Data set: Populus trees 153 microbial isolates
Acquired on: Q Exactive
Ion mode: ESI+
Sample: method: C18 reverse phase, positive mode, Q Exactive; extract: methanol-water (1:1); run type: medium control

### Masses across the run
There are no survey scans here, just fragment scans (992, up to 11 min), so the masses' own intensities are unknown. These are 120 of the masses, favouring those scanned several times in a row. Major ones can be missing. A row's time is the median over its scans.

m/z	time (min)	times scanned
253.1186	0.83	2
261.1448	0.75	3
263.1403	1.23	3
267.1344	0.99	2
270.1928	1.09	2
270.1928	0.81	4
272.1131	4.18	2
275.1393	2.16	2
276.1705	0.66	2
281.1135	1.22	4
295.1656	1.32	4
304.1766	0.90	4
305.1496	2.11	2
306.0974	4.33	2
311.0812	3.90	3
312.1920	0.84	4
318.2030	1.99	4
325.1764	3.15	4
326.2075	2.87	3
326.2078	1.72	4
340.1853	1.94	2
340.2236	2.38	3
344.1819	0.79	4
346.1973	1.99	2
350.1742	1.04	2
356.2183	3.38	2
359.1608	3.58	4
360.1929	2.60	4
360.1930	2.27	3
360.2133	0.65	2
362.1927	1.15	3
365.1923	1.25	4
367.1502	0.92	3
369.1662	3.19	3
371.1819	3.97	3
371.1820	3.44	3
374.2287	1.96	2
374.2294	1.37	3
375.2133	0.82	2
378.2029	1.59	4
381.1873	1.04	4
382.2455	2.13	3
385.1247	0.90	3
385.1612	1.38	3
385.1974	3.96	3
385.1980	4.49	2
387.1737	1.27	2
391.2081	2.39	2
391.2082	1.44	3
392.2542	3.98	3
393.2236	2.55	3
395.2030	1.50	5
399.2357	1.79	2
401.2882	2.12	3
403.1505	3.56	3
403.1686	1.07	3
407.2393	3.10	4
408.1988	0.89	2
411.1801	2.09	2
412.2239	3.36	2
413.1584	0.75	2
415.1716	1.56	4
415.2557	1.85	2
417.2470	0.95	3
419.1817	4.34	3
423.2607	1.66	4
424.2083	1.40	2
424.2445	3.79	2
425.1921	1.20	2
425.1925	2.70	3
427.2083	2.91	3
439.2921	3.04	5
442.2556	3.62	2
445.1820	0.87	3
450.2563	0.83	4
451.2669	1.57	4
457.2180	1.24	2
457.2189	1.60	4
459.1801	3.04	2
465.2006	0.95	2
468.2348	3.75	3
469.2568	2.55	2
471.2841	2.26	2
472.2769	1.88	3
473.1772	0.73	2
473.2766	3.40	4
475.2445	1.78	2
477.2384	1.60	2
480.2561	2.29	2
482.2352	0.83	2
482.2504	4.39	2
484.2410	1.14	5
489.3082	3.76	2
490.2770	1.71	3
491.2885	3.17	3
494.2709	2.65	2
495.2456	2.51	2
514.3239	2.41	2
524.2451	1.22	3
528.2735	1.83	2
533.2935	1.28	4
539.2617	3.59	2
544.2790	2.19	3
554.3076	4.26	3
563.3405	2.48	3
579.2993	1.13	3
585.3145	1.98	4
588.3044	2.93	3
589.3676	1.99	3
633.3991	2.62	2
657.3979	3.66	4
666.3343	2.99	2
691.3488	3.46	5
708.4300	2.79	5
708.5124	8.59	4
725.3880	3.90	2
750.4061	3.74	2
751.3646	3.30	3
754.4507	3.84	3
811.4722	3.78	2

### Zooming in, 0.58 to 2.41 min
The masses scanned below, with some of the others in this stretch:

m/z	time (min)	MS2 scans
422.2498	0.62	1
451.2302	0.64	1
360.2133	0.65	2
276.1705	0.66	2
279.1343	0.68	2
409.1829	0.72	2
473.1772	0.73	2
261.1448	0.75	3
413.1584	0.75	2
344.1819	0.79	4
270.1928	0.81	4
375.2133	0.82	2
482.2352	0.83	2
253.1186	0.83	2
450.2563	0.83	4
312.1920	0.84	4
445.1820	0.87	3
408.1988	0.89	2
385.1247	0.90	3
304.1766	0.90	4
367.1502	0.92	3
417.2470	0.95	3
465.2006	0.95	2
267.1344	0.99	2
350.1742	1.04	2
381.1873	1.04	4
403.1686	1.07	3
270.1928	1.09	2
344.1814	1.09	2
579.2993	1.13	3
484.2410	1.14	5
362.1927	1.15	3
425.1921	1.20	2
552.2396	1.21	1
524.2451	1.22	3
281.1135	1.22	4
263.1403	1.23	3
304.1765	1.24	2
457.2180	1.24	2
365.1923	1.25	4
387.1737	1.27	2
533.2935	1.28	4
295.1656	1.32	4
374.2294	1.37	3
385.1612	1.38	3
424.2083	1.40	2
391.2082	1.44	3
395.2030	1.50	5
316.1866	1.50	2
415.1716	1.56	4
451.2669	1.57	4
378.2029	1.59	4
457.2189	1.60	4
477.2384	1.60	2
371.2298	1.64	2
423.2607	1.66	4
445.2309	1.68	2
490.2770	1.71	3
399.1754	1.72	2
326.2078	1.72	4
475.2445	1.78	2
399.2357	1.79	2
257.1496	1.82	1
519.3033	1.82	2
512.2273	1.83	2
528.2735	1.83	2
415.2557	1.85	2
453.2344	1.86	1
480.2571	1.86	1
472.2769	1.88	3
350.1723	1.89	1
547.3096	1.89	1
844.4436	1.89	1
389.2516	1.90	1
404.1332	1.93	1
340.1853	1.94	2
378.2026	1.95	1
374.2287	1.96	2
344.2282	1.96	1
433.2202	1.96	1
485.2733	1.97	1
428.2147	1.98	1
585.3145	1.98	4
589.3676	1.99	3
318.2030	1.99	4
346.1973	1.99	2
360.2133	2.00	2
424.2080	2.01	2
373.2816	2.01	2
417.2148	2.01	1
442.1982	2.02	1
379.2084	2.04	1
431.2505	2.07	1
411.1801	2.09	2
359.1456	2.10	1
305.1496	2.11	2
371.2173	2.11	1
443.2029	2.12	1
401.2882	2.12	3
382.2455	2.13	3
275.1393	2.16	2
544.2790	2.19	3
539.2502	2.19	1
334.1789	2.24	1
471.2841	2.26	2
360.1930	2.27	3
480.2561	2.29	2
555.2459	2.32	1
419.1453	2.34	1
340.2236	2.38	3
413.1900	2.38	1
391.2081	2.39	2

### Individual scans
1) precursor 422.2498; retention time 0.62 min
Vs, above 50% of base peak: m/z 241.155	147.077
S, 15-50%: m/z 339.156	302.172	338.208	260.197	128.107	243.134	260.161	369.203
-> C18H36N3O8+; most likely C18H35N3O8 as [M+H]+. No structure assigned.
Fragment ions: 128.107: C7H14NO+; 147.077: C5H11N2O3+; 241.155: C12H21N2O3+; 243.134: C11H19N2O4+; 260.161: C11H22N3O4+; 260.197: C12H26N3O3+; 302.172: C13H24N3O5+; 338.208: C17H28N3O4+; 369.203: C18H29N2O6+

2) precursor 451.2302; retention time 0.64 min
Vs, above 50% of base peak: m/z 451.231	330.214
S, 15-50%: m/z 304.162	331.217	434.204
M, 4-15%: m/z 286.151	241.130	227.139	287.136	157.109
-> C20H31N6O6+; most likely C20H30N6O6 as [M+H]+. No structure assigned.
Fragment ions: 157.109: C6H13N4O+; 227.139: C11H19N2O3+; 241.130: C10H17N4O3+; 286.151: C11H20N5O4+; 287.136: C11H19N4O5+; 304.162: C11H22N5O5+; 330.214: C14H28N5O4+; 434.204: C20H28N5O6+; 451.231: C20H31N6O6+ precursor
Structure candidates for C20H30N6O6 [M+H]+, most likely first: Arg-Glu-Phe, NC(N)=NCCCC(N)C(=O)NC(CCC(=O)O)C(=O)NC(Cc1ccccc1)C(=O)O, p=49%; not listed, p=51%

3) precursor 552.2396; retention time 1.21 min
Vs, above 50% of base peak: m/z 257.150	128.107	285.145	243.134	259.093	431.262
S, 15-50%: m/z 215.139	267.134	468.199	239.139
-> C22H38N3O13+; most likely C22H37N3O13 as [M+H]+. No structure assigned.
Fragment ions: 128.107: C7H14NO+; 215.139: C10H19N2O3+; 239.139: C12H19N2O3+; 243.134: C11H19N2O4+; 257.150: C12H21N2O4+; 259.093: C10H15N2O6+; 267.134: C13H19N2O4+; 285.145: C13H21N2O5+; 468.199: C21H30N3O9+

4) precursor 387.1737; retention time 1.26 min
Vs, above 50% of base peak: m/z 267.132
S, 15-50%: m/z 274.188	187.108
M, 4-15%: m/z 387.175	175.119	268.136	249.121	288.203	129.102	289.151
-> C15H28N2NaO8+; most likely C15H28N2O8 as [M+Na]+. No structure assigned. Class: Carboxylic acids and derivatives.
Fragment ions: 187.108: C8H15N2O3+; 249.121: C11H18N2NaO3+; 267.132: C11H20N2NaO4+; 387.175: C15H28N2NaO8+ precursor

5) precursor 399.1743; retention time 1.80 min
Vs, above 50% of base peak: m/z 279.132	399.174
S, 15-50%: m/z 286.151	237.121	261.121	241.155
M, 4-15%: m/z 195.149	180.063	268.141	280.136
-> C16H28N2NaO8+; most likely C16H28N2O8 as [M+Na]+. No structure assigned.
Fragment ions: 180.063: C7H11NNaO3+; 195.149: C11H19N2O+; 237.121: C10H18N2NaO3+; 241.155: C12H21N2O3+; 261.121: C12H18N2NaO3+; 279.132: C12H20N2NaO4+; 399.174: C16H28N2NaO8+ precursor

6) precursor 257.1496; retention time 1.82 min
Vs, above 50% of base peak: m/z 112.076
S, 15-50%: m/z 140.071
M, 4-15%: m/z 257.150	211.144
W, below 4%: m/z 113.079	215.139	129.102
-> Ion formula C12H21N2O4+; adduct and structure open. Class: Carboxylic acids and derivatives.
Fragment ions: 112.076: C6H10NO+; 140.071: C7H10NO2+; 211.144: C11H19N2O2+; 257.150: C12H21N2O4+ precursor

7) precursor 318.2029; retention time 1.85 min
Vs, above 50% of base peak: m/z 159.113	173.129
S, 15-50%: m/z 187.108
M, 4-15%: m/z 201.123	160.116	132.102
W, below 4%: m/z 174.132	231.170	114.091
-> C14H28N3O5+; most likely C14H27N3O5 as [M+H]+. No structure assigned. Class: Carboxylic acids and derivatives.
Fragment ions: 132.102: C6H14NO2+; 159.113: C7H15N2O2+; 173.129: C8H17N2O2+; 187.108: C8H15N2O3+; 201.123: C9H17N2O3+
Structure candidates for C14H27N3O5 [M+H]+, most likely first: Ser-Val-Leu, CC(C)CC(NC(=O)C(NC(=O)C(N)CO)C(C)C)C(=O)O, p=25%; Ser-Val-Ile, CCC(C)C(NC(=O)C(NC(=O)C(N)CO)C(C)C)C(=O)O, p=12%; not listed, p=63%

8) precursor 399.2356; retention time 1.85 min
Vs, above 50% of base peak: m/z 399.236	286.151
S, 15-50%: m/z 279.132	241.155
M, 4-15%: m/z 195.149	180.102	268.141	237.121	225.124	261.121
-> Tentative composition C17H31N6O5+.
Fragment ions: 180.102: C10H14NO2+; 195.149: C11H19N2O+; 225.124: C11H17N2O3+; 237.121: C10H15N5O2+•; 241.155: C12H21N2O3+; 268.141: C11H18N5O3+; 279.132: C12H17N5O3+•; 286.151: C11H20N5O4+; 399.236: C17H31N6O5+ precursor

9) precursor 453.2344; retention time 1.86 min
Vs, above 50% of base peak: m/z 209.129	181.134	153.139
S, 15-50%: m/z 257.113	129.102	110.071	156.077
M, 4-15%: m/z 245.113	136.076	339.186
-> C21H33N4O7+; most likely C21H32N4O7 as [M+H]+. No structure assigned.
Fragment ions: 110.071: C5H8N3+; 136.076: C8H10NO+; 153.139: C9H17N2+; 156.077: C6H10N3O2+; 181.134: C10H17N2O+; 209.129: C11H17N2O2+; 245.113: C10H17N2O5+; 257.113: C11H17N2O5+

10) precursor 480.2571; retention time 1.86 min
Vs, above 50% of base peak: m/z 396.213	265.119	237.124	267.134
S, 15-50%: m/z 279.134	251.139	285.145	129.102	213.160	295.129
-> No confident formula. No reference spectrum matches.

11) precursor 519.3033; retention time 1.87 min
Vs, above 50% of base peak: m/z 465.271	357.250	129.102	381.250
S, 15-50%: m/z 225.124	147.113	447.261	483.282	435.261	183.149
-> C23H43N4O9+; most likely C23H42N4O9 as [M+H]+. No structure assigned.
Fragment ions: 147.113: C6H15N2O2+; 183.149: C10H19N2O+; 225.124: C11H17N2O3+; 357.250: C17H33N4O4+; 381.250: C19H33N4O4+; 465.271: C23H37N4O6+; 483.282: C23H39N4O7+

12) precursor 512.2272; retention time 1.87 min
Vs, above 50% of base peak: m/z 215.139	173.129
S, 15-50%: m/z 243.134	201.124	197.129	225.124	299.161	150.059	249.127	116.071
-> C20H38N3O10S+; most likely C20H37N3O10S as [M+H]+. No structure assigned.
Fragment ions: 116.071: C5H10NO2+; 150.059: C5H12NO2S+; 173.129: C8H17N2O2+; 197.129: C10H17N2O2+; 201.124: C9H17N2O3+; 215.139: C10H19N2O3+; 225.124: C11H17N2O3+; 243.134: C11H19N2O4+; 299.161: C14H23N2O5+

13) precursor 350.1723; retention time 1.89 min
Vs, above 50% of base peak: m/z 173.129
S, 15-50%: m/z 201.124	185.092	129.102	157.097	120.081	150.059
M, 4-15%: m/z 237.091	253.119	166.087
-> [M+H]+ of C17H23N3O5; a weak lead is Pro-Ser-Phe, O=C(O)C(Cc1ccccc1)NC(=O)C(CO)NC(=O)C1CCCN1 or something close to it. Class: Polypeptides.
Fragment ions: 157.097: C7H13N2O2+; 166.087: C9H12NO2+; 173.129: C8H17N2O2+; 185.092: C8H13N2O3+; 201.124: C9H17N2O3+; 237.091: C16H13O2+; 253.119: C12H17N2O4+
Structure candidates for C17H23N3O5 [M+H]+, most likely first: Pro-Ser-Phe, O=C(O)C(Cc1ccccc1)NC(=O)C(CO)NC(=O)C1CCCN1, p=35%; not listed, p=65%

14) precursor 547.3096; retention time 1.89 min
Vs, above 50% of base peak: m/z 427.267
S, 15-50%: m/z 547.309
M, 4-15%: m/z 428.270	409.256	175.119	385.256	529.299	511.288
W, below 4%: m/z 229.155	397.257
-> Neutral losses: C6H10O5 to 385.256. No confident formula. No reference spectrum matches.

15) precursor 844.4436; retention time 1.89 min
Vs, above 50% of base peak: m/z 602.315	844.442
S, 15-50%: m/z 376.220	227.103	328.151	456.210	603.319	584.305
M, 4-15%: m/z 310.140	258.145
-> Tentative composition C36H62N9O14+.
Fragment ions: 227.103: C10H15N2O4+; 258.145: C11H20N3O4+; 844.442: C36H62N9O14+ precursor

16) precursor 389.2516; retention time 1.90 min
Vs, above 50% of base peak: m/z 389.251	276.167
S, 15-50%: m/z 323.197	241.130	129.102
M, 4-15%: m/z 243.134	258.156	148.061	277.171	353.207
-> C16H33N6O5+; most likely C16H32N6O5 as [M+H]+. No structure assigned. Class: Polypeptides. A better scan would help confirm this.
Fragment ions: 148.061: C5H10NO4+; 241.130: C10H17N4O3+; 243.134: C11H19N2O4+; 258.156: C10H20N5O3+; 276.167: C10H22N5O4+; 389.251: C16H33N6O5+ precursor

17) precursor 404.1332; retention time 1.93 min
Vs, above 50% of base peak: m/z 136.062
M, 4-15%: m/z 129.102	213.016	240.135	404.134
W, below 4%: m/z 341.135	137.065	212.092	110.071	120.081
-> C14H23N5O7P+; most likely C14H22N5O7P as [M+H]+. No structure assigned. Class: Purine nucleotides.
Fragment ions: 136.062: C5H6N5+; 213.016: C5H10O7P+; 240.135: C11H18N3O3+; 404.134: C14H23N5O7P+ precursor
Structure candidates for C14H22N5O7P [M+H]+, most likely first: CCCCOC1C(OP(=O)(O)O)C(CO)OC1n1cnc2c(N)ncnc21 (in silico), p=7%; B-Factor, CCCCOP(=O)(O)OC1C(CO)OC(n2cnc3c(N)ncnc32)C1O, p=6%; CCCCOP(=O)(O)OC1C(O)C(CO)OC1n1cnc2c(N)ncnc21 (in silico), p=3%; not listed, p=84%

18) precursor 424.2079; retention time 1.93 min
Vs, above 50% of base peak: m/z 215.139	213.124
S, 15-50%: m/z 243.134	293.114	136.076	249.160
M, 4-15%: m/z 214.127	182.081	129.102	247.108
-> [M+H]+ of C20H29N3O7; a weak lead is Ile-Tyr-Glu, CCC(C)C(N)C(=O)NC(Cc1ccc(O)cc1)C(=O)NC(CCC(=O)O)C(=O)O or something close to it.
Fragment ions: 136.076: C8H10NO+; 182.081: C9H12NO3+; 213.124: C10H17N2O3+; 215.139: C10H19N2O3+; 243.134: C11H19N2O4+; 247.108: C13H15N2O3+; 249.160: C14H21N2O2+; 293.114: C14H17N2O5+

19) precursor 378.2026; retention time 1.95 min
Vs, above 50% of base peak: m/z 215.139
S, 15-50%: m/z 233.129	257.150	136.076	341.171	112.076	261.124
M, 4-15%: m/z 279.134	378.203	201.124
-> [M+H]+ of C19H27N3O5; a weak lead is Tyr-Pro-Val, CC(C)C(NC(=O)C1CCCN1C(=O)C(N)Cc1ccc(O)cc1)C(=O)O or something close to it.
Fragment ions: 112.076: C6H10NO+; 136.076: C8H10NO+; 201.124: C9H17N2O3+; 215.139: C10H19N2O3+; 233.129: C13H17N2O2+; 257.150: C12H21N2O4+; 261.124: C14H17N2O3+; 279.134: C14H19N2O4+; 378.203: C19H28N3O5+ precursor
Structure candidates for C19H27N3O5 [M+H]+, most likely first: Tyr-Pro-Val, CC(C)C(NC(=O)C1CCCN1C(=O)C(N)Cc1ccc(O)cc1)C(=O)O, p=14%; not listed, p=86%

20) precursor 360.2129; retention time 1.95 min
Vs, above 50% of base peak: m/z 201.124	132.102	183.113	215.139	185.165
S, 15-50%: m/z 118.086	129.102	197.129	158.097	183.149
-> [M+H]+ of C16H29N3O6; a weak lead is Glu-Val-Leu, CC(C)CC(NC(=O)C(NC(=O)C(N)CCC(=O)O)C(C)C)C(=O)O or something close to it.
Fragment ions: 118.086: C5H12NO2+; 132.102: C6H14NO2+; 158.097: C11H12N+; 183.113: C9H15N2O2+; 183.149: C10H19N2O+; 185.165: C10H21N2O+; 197.129: C10H17N2O2+; 201.124: C9H17N2O3+; 215.139: C10H19N2O3+

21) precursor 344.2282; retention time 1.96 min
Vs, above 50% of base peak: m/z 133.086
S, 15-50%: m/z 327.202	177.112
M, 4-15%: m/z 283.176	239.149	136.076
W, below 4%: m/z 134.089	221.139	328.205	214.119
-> [M+NH4]+ of C14H30O8, probably heptaethylene glycol, OCCOCCOCCOCCOCCOCCOCCO. Class: Organooxygen compounds.
Fragment ions: 133.086: C6H13O3+ (piece *CCOCCOCCO); 177.112: C8H17O4+ (piece *CCOCCOCCOCCO); 239.149: C10H23O6+ (piece *OCCOCCOCCOCCOCCO); 283.176: C12H27O7+ (piece *OCCOCCOCCOCCOCCOCCO); 327.202: C14H31O8+
Structure candidates for C14H30O8 [M+NH4]+, most likely first: heptaethylene glycol, OCCOCCOCCOCCOCCOCCOCCO, p=80%; not listed, p=20%

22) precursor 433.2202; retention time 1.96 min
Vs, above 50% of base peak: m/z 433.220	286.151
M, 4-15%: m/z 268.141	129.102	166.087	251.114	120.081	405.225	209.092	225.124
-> C20H29N6O5+; most likely C20H28N6O5 as [M+H]+. No structure assigned. Class: Polypeptides.
Fragment ions: 166.087: C9H12NO2+; 209.092: C10H13N2O3+; 225.124: C11H17N2O3+; 251.114: C11H15N4O3+; 268.141: C11H18N5O3+; 286.151: C11H20N5O4+; 405.225: C19H29N6O4+; 433.220: C20H29N6O5+ precursor

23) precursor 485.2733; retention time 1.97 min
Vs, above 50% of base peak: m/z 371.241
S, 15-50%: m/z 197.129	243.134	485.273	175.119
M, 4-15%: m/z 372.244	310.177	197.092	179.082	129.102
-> No confident formula. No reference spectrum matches.

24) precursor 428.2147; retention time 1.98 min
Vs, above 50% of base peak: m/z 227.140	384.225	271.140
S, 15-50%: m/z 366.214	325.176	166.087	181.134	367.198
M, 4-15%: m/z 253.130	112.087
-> Neutral losses: CO2 to 384.225. Low-mass fragments fit 112.087 C5H10N3+. Candidate ion formulas, none certain: C18H30N5O7+, score 0.11. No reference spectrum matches.

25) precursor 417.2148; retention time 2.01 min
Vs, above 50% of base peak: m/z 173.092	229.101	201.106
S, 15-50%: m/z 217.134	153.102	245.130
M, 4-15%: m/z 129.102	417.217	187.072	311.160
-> Tentative composition C18H33N4O5S+. A better scan would help confirm this.
Fragment ions: 153.102: C8H13N2O+; 173.092: C7H13N2O3+; 187.072: C7H11N2O4+; 201.106: C9H17N2OS+; 217.134: C13H17N2O+; 311.160: C15H23N2O5+; 417.217: C18H33N4O5S+ precursor

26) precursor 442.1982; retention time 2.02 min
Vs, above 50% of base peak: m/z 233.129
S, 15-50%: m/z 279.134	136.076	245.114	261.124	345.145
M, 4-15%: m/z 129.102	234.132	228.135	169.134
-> [M+H]+ of C23H27N3O6; a weak lead is Pro-Tyr-Tyr, O=C(O)C(Cc1ccc(O)cc1)NC(=O)C(Cc1ccc(O)cc1)NC(=O)C1CCCN1 or something close to it. Class: Polypeptides.
Fragment ions: 136.076: C8H10NO+; 169.134: C9H17N2O+; 228.135: C10H18N3O3+; 233.129: C13H17N2O2+; 245.114: C10H17N2O5+; 261.124: C14H17N2O3+; 279.134: C14H19N2O4+; 345.145: C18H21N2O5+
Structure candidates for C23H27N3O6 [M+H]+, most likely first: Pro-Tyr-Tyr, O=C(O)C(Cc1ccc(O)cc1)NC(=O)C(Cc1ccc(O)cc1)NC(=O)C1CCCN1, p=38%; not listed, p=62%

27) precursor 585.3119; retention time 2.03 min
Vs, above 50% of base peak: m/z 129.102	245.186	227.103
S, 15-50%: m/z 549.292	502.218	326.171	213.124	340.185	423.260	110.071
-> Neutral losses: 2 H2O to 549.292, C6H10O5 to 423.260. Low-mass fragments fit 110.071 C5H8N3+. Possible markers: 110.071 (histidine immonium). No confident formula. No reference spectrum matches.

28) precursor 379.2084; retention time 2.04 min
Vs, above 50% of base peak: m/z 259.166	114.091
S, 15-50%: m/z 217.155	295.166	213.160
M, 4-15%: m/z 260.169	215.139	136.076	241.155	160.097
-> C16H31N2O8+; most likely C16H30N2O8 as [M+H]+. No structure assigned.
Fragment ions: 114.091: C6H12NO+; 136.076: C8H10NO+; 160.097: C7H14NO3+; 213.160: C11H21N2O2+; 215.139: C10H19N2O3+; 217.155: C10H21N2O3+; 241.155: C12H21N2O3+; 259.166: C12H23N2O4+; 295.166: C15H23N2O4+

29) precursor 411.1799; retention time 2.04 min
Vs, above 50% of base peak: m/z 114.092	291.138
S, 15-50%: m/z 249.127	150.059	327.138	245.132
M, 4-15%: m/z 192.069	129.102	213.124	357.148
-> C16H31N2O8S+; most likely C16H30N2O8S as [M+H]+. No structure assigned.
Fragment ions: 114.092: C6H12NO+; 150.059: C5H12NO2S+; 192.069: C7H14NO3S+; 213.124: C10H17N2O3+; 245.132: C11H21N2O2S+; 249.127: C10H21N2O3S+; 291.138: C12H23N2O4S+; 327.138: C15H23N2O4S+; 357.148: C16H25N2O5S+

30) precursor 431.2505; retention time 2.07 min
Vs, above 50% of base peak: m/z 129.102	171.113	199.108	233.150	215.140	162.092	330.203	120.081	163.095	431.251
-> C19H35N4O7+; most likely C19H34N4O7 as [M+H]+. No structure assigned.
Fragment ions: 162.092: C10H12NO+; 171.113: C8H15N2O2+; 199.108: C9H15N2O3+; 215.140: C10H19N2O3+; 233.150: C10H21N2O4+; 330.203: C15H28N3O5+; 431.251: C19H35N4O7+ precursor

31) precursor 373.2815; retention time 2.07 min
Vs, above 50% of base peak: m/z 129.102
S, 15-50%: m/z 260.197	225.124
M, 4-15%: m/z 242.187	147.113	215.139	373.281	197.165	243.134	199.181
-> [M+H]+ of C18H36N4O4; a weak lead is Lys-Ile-Leu, CCC(C)C(NC(=O)C(N)CCCCN)C(=O)NC(CC(C)C)C(=O)O or something close to it. Class: Polypeptides.
Fragment ions: 147.113: C6H15N2O2+; 197.165: C11H21N2O+; 199.181: C11H23N2O+; 215.139: C10H19N2O3+; 242.187: C12H24N3O2+; 243.134: C11H19N2O4+; 260.197: C12H26N3O3+; 373.281: C18H37N4O4+ precursor

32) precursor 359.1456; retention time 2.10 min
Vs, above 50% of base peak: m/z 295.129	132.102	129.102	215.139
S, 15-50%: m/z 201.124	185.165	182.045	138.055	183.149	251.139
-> Tentative composition C15H23N2O8+.
Fragment ions: 132.102: C6H14NO2+; 138.055: C7H8NO2+; 182.045: C8H8NO4+; 183.149: C10H19N2O+; 201.124: C9H17N2O3+; 215.139: C10H19N2O3+; 251.139: C13H19N2O3+; 295.129: C14H19N2O5+

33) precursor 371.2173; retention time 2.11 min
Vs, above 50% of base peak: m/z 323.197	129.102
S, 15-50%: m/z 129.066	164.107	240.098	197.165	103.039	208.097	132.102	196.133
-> Ion formula C18H31N2O6+; adduct and structure open. A better scan would help confirm this.
Fragment ions: 103.039: C4H7O3+; 129.066: C5H9N2O2+; 132.102: C6H14NO2+; 164.107: C10H14NO+; 196.133: C11H18NO2+; 197.165: C11H21N2O+; 208.097: C11H14NO3+; 323.197: C17H27N2O4+

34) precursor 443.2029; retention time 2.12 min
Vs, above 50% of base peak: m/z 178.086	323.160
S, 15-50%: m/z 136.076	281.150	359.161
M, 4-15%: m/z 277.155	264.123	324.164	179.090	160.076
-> C20H31N2O9+; most likely C20H30N2O9 as [M+H]+. No structure assigned.
Fragment ions: 136.076: C8H10NO+; 160.076: C10H10NO+; 178.086: C10H12NO2+; 264.123: C14H18NO4+; 277.155: C15H21N2O3+; 281.150: C14H21N2O4+; 323.160: C16H23N2O5+; 359.161: C19H23N2O5+

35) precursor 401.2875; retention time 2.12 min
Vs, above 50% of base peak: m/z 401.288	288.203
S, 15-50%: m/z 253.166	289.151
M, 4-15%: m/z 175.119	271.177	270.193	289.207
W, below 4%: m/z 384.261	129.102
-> [M+H]+ of C18H36N6O4; probably leucylisoleucylarginine, CCC(C)C(NC(=O)C(N)CC(C)C)C(=O)NC(CCCN=C(N)N)C(=O)O or a near isomer. Class: Polypeptides.
Fragment ions: 175.119: C6H15N4O2+; 253.166: C12H21N4O2+; 270.193: C12H24N5O2+; 271.177: C12H23N4O3+; 288.203: C12H26N5O3+; 384.261: C18H34N5O4+; 401.288: C18H37N6O4+ precursor

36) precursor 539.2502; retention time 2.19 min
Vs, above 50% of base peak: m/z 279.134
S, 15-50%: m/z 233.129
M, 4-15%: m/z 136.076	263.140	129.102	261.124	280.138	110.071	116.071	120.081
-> Ion formula C28H35N4O7+; adduct and structure open.
Fragment ions: 110.071: C5H8N3+; 116.071: C5H10NO2+; 136.076: C8H10NO+; 233.129: C13H17N2O2+; 261.124: C14H17N2O3+; 263.140: C14H19N2O3+; 279.134: C14H19N2O4+

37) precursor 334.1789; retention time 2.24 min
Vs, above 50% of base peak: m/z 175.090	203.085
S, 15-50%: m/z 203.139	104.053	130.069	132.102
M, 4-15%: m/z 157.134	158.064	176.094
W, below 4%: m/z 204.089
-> C14H28N3O4S+; most likely C14H27N3O4S as [M+H]+. No structure assigned.
Fragment ions: 104.053: C4H10NS+; 130.069: C6H12NS+; 132.102: C6H14NO2+; 157.134: C8H17N2O+; 158.064: C7H12NOS+; 175.090: C7H15N2OS+; 203.085: C8H15N2O2S+; 203.139: C9H19N2O3+

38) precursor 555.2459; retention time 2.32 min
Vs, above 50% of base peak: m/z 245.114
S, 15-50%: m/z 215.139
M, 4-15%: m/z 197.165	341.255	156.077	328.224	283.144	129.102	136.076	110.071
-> C28H35N4O8+; most likely C28H34N4O8 as [M+H]+. No structure assigned. Class: Polypeptides.
Fragment ions: 110.071: C5H8N3+; 136.076: C8H10NO+; 156.077: C6H10N3O2+; 197.165: C11H21N2O+; 215.139: C10H19N2O3+; 245.114: C10H17N2O5+; 283.144: C17H19N2O2+

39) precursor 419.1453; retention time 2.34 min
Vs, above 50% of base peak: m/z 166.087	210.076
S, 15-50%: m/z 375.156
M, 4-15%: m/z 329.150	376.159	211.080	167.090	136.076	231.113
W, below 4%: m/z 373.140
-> Tentative composition C20H23N2O8+.
Fragment ions: 136.076: C8H10NO+; 166.087: C9H12NO2+; 210.076: C10H12NO4+; 231.113: C13H15N2O2+; 329.150: C18H21N2O4+; 375.156: C19H23N2O6+

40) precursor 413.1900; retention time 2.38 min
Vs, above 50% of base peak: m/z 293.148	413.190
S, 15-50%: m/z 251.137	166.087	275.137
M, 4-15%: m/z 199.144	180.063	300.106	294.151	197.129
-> C17H30N2NaO8+; most likely C17H30N2O8 as [M+Na]+. No structure assigned.
Fragment ions: 166.087: C9H12NO2+; 180.063: C7H11NNaO3+; 197.129: C10H17N2O2+; 199.144: C10H19N2O2+; 251.137: C11H20N2NaO3+; 275.137: C13H20N2NaO3+; 293.148: C13H22N2NaO4+; 300.106: C11H19NNaO7+; 413.190: C17H30N2NaO8+ precursor

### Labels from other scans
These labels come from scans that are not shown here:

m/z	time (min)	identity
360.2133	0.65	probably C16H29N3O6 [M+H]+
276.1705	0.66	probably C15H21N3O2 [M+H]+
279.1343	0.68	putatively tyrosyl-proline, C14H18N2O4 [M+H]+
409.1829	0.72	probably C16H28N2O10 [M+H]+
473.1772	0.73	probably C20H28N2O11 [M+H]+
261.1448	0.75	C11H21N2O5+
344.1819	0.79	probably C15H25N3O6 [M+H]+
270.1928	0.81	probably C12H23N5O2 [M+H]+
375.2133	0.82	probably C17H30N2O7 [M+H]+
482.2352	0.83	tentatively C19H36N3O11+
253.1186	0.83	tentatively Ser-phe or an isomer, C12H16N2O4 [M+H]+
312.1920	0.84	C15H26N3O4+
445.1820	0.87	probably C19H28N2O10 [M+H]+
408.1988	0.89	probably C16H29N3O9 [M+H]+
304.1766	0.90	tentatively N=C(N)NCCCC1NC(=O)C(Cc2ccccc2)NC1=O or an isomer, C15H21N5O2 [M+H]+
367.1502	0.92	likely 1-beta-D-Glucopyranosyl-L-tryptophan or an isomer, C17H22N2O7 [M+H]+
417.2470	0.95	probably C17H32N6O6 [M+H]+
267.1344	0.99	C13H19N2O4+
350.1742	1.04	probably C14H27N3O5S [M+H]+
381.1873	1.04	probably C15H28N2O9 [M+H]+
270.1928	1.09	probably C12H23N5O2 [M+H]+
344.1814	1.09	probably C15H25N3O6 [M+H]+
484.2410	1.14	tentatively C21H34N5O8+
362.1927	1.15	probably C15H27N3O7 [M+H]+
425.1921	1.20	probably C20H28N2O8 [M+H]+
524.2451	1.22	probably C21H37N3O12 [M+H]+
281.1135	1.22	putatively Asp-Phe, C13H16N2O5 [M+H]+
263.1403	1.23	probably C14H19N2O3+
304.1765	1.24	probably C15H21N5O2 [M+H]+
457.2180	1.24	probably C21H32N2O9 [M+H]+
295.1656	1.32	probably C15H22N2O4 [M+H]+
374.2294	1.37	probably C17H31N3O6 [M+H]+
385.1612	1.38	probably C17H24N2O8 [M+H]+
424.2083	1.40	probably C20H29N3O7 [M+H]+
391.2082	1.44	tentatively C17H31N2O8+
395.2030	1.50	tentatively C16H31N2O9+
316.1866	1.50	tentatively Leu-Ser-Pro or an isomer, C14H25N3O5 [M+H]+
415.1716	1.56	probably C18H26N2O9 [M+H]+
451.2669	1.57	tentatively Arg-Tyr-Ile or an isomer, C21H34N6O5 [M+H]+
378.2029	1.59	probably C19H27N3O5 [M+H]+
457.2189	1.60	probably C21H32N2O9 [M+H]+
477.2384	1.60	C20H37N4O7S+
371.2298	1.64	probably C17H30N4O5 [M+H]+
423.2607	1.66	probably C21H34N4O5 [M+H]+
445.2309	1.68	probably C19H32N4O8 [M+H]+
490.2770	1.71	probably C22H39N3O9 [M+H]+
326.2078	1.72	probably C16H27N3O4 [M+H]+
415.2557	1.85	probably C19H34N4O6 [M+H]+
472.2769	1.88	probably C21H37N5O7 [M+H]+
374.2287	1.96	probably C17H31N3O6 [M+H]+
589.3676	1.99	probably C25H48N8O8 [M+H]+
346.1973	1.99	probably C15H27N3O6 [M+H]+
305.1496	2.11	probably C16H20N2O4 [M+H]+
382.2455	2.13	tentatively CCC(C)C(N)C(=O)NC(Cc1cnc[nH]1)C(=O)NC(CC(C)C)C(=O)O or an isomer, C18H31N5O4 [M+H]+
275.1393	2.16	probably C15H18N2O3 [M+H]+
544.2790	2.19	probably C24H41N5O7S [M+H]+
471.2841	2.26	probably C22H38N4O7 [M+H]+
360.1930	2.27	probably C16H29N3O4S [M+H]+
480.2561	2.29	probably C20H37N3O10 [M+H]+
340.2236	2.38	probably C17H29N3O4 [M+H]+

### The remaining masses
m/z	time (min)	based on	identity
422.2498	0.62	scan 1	probably C18H35N3O8 [M+H]+
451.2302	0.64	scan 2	probably C20H30N6O6 [M+H]+
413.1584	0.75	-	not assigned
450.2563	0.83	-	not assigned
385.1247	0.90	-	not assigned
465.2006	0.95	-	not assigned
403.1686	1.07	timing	probably [M+Na]+ of the molecule that gives 381.1873 (C15H28N2O9)
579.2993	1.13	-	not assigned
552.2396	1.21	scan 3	probably C22H37N3O13 [M+H]+
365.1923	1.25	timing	probably [M+H]+ of the molecule that gives 387.1737 (C15H28N2O8)
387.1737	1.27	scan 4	probably C15H28N2O8 [M+Na]+
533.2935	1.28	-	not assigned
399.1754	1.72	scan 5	probably C16H28N2O8 [M+Na]+
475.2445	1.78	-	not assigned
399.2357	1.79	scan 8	tentatively C17H31N6O5+
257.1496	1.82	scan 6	C12H21N2O4+
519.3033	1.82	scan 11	probably C23H42N4O9 [M+H]+
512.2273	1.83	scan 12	probably C20H37N3O10S [M+H]+
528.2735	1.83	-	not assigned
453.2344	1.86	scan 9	probably C21H32N4O7 [M+H]+
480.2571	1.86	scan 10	not assigned
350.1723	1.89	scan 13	tentatively Pro-Ser-Phe or an isomer, C17H23N3O5 [M+H]+
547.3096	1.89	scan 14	not assigned
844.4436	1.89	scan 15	tentatively C36H62N9O14+
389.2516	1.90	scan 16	probably C16H32N6O5 [M+H]+
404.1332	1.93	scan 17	probably C14H22N5O7P [M+H]+
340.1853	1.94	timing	probably [M+Na]+ of the molecule that gives 318.2030 (C14H27N3O5)
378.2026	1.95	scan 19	tentatively Tyr-Pro-Val or an isomer, C19H27N3O5 [M+H]+
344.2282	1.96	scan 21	likely heptaethylene glycol, C14H30O8 [M+NH4]+, usually a lab contaminant
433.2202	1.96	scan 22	probably C20H28N6O5 [M+H]+
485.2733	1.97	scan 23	not assigned
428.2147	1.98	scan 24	not assigned
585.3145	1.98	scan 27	not assigned
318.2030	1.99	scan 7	probably C14H27N3O5 [M+H]+
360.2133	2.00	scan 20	tentatively Glu-Val-Leu or an isomer, C16H29N3O6 [M+H]+
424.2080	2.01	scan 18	tentatively Ile-Tyr-Glu or an isomer, C20H29N3O7 [M+H]+
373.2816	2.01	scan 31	tentatively Lys-Ile-Leu or an isomer, C18H36N4O4 [M+H]+
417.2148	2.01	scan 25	tentatively C18H33N4O5S+
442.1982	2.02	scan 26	tentatively Pro-Tyr-Tyr or an isomer, C23H27N3O6 [M+H]+
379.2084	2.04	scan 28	probably C16H30N2O8 [M+H]+
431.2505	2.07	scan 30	probably C19H34N4O7 [M+H]+
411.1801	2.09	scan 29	probably C16H30N2O8S [M+H]+
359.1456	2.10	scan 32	tentatively C15H23N2O8+
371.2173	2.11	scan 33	probably C18H31N2O6+
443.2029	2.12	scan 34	probably C20H30N2O9 [M+H]+
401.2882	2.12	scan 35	likely leucylisoleucylarginine or an isomer, C18H36N6O4 [M+H]+
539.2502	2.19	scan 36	C28H35N4O7+
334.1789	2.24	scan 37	probably C14H27N3O4S [M+H]+
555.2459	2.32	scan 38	probably C28H34N4O8 [M+H]+
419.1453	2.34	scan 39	tentatively C20H23N2O8+
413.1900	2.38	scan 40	probably C17H30N2O8 [M+Na]+
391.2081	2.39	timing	probably [M+H]+ of the molecule that gives 413.1900 (C17H30N2O8)

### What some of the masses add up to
- At 1.04 min, 2 masses probably come from one molecule, C15H28N2O9: 381.1873 [M+H]+ and 403.1686 [M+Na]+.
- At 1.27 min, 2 masses probably come from one molecule, C15H28N2O8: 387.1737 [M+Na]+ and 365.1923 [M+H]+.
- At 1.99 min, 2 masses probably come from one molecule, C14H27N3O5: 318.2030 [M+H]+ and 340.1853 [M+Na]+.
- At 2.38 min, 2 masses probably come from one molecule, C17H30N2O8: 413.1900 [M+Na]+ and 391.2081 [M+H]+.